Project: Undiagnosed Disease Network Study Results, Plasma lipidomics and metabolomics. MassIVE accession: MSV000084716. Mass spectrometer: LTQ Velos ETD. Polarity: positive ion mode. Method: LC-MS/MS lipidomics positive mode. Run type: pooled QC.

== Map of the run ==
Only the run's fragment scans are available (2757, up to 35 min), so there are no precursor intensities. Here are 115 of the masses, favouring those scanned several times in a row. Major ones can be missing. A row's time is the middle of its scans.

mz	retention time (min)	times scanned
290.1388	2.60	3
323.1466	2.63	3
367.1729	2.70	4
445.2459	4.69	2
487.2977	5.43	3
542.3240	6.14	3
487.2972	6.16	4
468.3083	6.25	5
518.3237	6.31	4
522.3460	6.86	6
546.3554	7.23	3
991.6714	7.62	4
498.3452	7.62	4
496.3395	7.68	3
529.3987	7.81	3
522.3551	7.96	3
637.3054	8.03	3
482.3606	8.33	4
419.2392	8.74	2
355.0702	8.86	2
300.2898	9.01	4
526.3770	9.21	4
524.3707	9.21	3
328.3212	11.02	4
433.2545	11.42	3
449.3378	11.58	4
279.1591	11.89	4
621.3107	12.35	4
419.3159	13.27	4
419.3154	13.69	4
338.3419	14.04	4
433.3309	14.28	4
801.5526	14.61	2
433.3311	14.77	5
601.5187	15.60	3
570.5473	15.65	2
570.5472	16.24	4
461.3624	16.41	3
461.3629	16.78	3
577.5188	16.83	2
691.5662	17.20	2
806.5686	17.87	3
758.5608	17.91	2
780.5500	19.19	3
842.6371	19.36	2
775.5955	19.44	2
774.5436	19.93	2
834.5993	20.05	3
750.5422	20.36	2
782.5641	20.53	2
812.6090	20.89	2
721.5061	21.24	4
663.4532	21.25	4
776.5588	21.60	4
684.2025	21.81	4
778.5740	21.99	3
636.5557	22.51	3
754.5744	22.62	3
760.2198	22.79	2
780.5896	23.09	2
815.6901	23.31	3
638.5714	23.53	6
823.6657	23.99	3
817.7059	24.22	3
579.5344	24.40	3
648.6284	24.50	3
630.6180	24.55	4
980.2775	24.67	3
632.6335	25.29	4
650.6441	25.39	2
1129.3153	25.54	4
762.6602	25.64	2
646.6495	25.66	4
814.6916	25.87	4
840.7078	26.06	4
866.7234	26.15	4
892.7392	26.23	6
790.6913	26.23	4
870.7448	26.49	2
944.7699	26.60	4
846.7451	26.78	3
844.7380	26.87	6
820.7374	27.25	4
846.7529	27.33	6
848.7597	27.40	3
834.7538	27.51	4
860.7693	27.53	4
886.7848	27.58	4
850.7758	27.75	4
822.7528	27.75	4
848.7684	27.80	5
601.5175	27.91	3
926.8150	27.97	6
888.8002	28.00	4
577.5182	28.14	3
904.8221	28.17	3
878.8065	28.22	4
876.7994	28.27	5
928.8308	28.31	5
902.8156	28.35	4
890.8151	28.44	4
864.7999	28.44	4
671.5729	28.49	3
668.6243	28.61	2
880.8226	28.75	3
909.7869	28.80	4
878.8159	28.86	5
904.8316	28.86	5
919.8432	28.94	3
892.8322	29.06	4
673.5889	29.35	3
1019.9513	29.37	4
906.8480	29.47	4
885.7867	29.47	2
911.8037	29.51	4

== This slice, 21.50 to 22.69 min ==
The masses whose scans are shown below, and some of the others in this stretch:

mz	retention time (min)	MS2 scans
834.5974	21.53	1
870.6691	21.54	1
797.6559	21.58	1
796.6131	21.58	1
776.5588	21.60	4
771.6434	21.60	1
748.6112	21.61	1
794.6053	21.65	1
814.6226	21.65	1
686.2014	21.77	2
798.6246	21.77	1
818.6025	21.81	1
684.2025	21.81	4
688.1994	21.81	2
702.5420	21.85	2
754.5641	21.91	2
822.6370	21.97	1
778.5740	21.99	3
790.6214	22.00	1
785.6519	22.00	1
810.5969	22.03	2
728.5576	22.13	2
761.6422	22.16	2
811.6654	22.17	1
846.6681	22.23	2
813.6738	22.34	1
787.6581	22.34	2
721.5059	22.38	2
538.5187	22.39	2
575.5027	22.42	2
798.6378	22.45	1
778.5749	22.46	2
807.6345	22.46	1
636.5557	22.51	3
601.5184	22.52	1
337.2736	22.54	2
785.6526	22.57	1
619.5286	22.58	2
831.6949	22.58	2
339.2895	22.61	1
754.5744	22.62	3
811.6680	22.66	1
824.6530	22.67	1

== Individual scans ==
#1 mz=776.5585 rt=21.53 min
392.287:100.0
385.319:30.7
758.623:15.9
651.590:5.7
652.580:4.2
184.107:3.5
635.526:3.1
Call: Composition C45H79NO7P+; not identified further. A better scan would help confirm this.

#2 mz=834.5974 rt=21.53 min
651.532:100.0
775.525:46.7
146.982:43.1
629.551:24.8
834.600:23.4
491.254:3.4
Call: Best ion formula, uncertain: C46H86NNaO8P+. Confidence 0.59. Class: Glycerophospholipids.
Peaks: 834.600: precursor; 775.525: C43H77NaO8P+ loss of C3H9N; 629.551: C41H73O4+; 146.982: C2H5NaO4P+

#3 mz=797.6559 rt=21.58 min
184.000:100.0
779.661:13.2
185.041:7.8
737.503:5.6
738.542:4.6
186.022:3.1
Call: Probably SM 41:3;O2, C46H89N2O6P, as [M+H]+. A better scan would help confirm this. Confidence 0.71.
Peaks: 184.000: C3H7NO6P+

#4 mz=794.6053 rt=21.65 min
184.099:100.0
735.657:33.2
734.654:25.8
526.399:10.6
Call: Best ion formula, uncertain: C46H85NO7P+.

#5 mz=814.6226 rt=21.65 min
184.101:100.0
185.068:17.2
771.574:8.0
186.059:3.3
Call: A weak lead: PC 38:3, C46H86NO8P, [M+H]+. What was isolated is the M+2 isotope of that ion. Confidence 0.54.

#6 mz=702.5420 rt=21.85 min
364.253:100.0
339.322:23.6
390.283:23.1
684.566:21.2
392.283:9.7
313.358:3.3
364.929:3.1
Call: Composition C39H77NO7P+; not identified further. Confidence 0.97. Class: Glycerophospholipids. A better scan would help confirm this.

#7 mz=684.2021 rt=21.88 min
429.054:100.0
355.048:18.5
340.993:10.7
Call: Likely siloxane background ion. A better scan would help confirm this. Confidence 0.93.

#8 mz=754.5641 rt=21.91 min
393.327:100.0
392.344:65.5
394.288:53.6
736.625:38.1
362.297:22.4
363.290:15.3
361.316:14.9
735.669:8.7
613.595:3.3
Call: Best ion formula, uncertain: C43H79NO7P+. What was isolated is the M+2 isotope of that ion. Confidence 0.68.

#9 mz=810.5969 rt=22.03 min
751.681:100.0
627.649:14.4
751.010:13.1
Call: Composition C44H86NNaO8P+; not identified further. A better scan would help confirm this. Much of the strong signal is not assigned to this ion.

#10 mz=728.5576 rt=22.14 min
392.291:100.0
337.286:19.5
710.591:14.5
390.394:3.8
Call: A weak lead: PE 36:1, C41H80NO8P, [M+H-H2O]+. A better scan would help confirm this. Confidence 0.69.
Peaks: 392.291: C24H40O4+•; 337.286: C18H42O3P+

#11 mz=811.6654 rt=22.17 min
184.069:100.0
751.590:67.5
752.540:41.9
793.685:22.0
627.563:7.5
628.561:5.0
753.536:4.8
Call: Composition C47H92N2O6P+; not identified further. A better scan would help confirm this.

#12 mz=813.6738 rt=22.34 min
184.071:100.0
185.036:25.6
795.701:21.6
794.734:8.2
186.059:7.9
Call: Best ion formula, uncertain: C47H92N2O6P+. What was isolated is the M+2 isotope of that ion.

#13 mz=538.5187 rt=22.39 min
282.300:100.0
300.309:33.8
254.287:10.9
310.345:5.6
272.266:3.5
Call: Composition C34H68NO3+; not identified further. A better scan would help confirm this. Much of the strong signal is not assigned to this ion.

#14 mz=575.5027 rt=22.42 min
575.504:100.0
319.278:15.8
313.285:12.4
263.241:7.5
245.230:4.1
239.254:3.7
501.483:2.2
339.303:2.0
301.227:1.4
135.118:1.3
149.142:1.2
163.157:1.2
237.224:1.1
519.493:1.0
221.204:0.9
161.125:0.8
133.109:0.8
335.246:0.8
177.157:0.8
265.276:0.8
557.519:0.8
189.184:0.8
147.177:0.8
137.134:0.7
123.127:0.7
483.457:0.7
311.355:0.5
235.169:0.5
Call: Best ion formula, uncertain: C37H67O4+. A better scan would help confirm this.

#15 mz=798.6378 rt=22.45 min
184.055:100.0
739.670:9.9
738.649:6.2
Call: Best ion formula, uncertain: C46H89NO7P+. A better scan would help confirm this. Much of the strong signal is not assigned to this ion.

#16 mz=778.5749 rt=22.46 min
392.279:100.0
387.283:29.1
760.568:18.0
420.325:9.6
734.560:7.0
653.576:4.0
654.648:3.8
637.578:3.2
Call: Composition C45H81NO7P+; not identified further. Confidence 0.95. Class: Glycerophospholipids. A better scan would help confirm this.
Peaks: 392.279: C23H38NO4+

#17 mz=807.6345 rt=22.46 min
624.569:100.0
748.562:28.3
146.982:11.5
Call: A weak lead: SM 40:2;O2, C45H89N2O6P, [M+Na]+. Confidence 0.51.
Peaks: 748.562: C42H80NNaO6P+ loss of C3H9N; 624.569: C40H75NNaO2+; 146.982: C2H5NaO4P+

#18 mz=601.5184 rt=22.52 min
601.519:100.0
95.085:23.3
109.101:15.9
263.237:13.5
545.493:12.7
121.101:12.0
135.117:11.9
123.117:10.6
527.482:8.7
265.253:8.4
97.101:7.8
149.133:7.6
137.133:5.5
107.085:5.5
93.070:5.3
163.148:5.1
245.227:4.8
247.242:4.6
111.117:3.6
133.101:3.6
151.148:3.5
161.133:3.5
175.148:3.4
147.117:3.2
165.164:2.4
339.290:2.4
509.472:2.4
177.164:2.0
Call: Best ion formula, uncertain: C39H69O4+. Confidence 0.85.
Peaks: 601.519: precursor; 545.493: C36H65O3+ loss of C3H4O; 527.482: C36H63O2+ loss of C3H6O2; 509.472: C36H61O+ loss of C3H8O3; 339.290: C21H39O3+; 265.253: C18H33O+; 263.237: C18H31O+; 247.242: C18H31+; 245.227: C18H29+; 177.164: C13H21+; 175.148: C13H19+; 165.164: C12H21+; 163.148: C12H19+; 161.133: C12H17+; 151.148: C11H19+; 149.133: C11H17+; 147.117: C11H15+; 137.133: C10H17+; 135.117: C10H15+; 133.101: C10H13+; 123.117: C9H15+; 121.101: C9H13+; 111.117: C8H15+; 109.101: C8H13+; 107.085: C8H11+; 97.101: C7H13+; 95.085: C7H11+; 93.070: C7H9+

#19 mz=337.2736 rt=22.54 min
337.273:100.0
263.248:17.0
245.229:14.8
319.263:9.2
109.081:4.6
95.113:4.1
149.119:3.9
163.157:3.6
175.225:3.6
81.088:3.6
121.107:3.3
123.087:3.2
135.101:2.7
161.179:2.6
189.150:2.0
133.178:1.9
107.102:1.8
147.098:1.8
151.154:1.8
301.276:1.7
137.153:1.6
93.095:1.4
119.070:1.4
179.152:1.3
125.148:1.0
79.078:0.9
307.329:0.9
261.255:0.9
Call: Best ion formula, uncertain: C21H37O3+.

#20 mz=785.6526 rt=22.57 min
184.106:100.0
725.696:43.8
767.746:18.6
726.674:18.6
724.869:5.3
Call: Best ion formula, uncertain: C45H90N2O6P+. Much of the strong signal is not assigned to this ion.

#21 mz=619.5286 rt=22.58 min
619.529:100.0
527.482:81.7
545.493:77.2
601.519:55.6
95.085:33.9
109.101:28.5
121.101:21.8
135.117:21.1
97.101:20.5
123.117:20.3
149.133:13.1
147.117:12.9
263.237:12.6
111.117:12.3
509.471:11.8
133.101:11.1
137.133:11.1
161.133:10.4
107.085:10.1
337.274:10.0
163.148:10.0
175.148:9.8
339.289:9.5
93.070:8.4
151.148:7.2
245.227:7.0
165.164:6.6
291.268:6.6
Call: C39H71O5+; most likely C39H70O5 as [M+H]+. No structure assigned. Confidence 0.85.
Peaks: 619.529: precursor; 601.519: C39H69O4+ loss of H2O; 545.493: C36H65O3+ loss of C3H6O2; 527.482: C36H63O2+ loss of C3H8O3; 509.471: C36H61O+; 339.289: C21H39O3+; 337.274: C21H37O3+; 291.268: C20H35O+; 263.237: C18H31O+; 245.227: C18H29+; 175.148: C13H19+; 165.164: C12H21+; 163.148: C12H19+; 161.133: C12H17+; 151.148: C11H19+; 149.133: C11H17+; 147.117: C11H15+; 137.133: C10H17+; 135.117: C10H15+; 133.101: C10H13+; 123.117: C9H15+; 121.101: C9H13+; 111.117: C8H15+; 109.101: C8H13+; 107.085: C8H11+; 97.101: C7H13+; 95.085: C7H11+; 93.070: C7H9+

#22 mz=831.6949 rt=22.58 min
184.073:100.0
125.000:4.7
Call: C47H96N2O7P+; most likely C47H95N2O7P as [M+H]+. No structure assigned. Confidence 0.85.
Peaks: 184.073: C5H15NO4P+; 125.000: C2H6O4P+

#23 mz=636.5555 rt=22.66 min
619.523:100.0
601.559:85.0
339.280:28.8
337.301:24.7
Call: Elutes with scan 21, and the two masses fit one molecule, C39H70O5, as [M+H]+ there and [M+NH4]+ here. The ion is then C39H74NO5+.

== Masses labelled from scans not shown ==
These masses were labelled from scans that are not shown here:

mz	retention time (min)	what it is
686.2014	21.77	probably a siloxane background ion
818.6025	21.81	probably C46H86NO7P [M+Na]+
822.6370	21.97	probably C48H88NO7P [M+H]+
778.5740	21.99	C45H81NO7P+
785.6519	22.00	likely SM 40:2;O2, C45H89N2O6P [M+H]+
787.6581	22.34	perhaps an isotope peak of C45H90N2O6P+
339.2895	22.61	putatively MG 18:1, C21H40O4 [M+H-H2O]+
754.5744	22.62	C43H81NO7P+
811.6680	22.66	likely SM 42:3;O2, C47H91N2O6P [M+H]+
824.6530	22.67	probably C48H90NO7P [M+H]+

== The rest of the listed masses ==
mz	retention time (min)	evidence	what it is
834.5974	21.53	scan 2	tentatively C46H86NNaO8P+
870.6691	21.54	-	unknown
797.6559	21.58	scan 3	likely SM 41:3;O2, C46H89N2O6P [M+H]+
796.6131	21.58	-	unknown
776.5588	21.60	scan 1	probably C45H79NO7P+
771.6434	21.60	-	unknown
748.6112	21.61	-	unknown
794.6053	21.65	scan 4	tentatively C46H85NO7P+
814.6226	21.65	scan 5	perhaps an isotope peak of C46H87NO8P+
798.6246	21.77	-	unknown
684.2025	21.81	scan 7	probably a siloxane background ion
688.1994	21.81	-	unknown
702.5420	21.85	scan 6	probably C39H77NO7P+
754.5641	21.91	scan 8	perhaps an isotope peak of C43H79NO7P+
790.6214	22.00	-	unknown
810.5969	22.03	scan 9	probably C44H86NNaO8P+ (the spectrum may be mixed)
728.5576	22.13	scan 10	tentatively PE 36:1, C41H80NO8P [M+H-H2O]+
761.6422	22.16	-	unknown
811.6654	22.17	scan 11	probably C47H92N2O6P+
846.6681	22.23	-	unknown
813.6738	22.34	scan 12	perhaps an isotope peak of C47H92N2O6P+
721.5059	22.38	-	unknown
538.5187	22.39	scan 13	probably C34H68NO3+ (the spectrum may be mixed)
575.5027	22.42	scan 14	tentatively C37H67O4+
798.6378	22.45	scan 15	tentatively C46H89NO7P+ (the spectrum may be mixed)
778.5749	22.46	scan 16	probably C45H81NO7P+
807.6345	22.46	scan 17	tentatively SM 40:2;O2, C45H89N2O6P [M+Na]+
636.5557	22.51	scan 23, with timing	probably [M+NH4]+ of the molecule that gives 619.5286 (C39H70O5)
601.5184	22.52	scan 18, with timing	probably [M+H-H2O]+ of the molecule that gives 619.5286 (C39H70O5)
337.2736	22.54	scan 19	tentatively C21H37O3+
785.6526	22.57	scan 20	tentatively C45H90N2O6P+ (the spectrum may be mixed)
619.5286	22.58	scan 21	probably C39H70O5 [M+H]+
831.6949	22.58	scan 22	probably C47H95N2O7P [M+H]+

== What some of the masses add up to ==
- At 22.58 min, 3 masses probably come from one molecule, C39H70O5: 619.5286 [M+H]+, 636.5557 [M+NH4]+ and 601.5184 [M+H-H2O]+.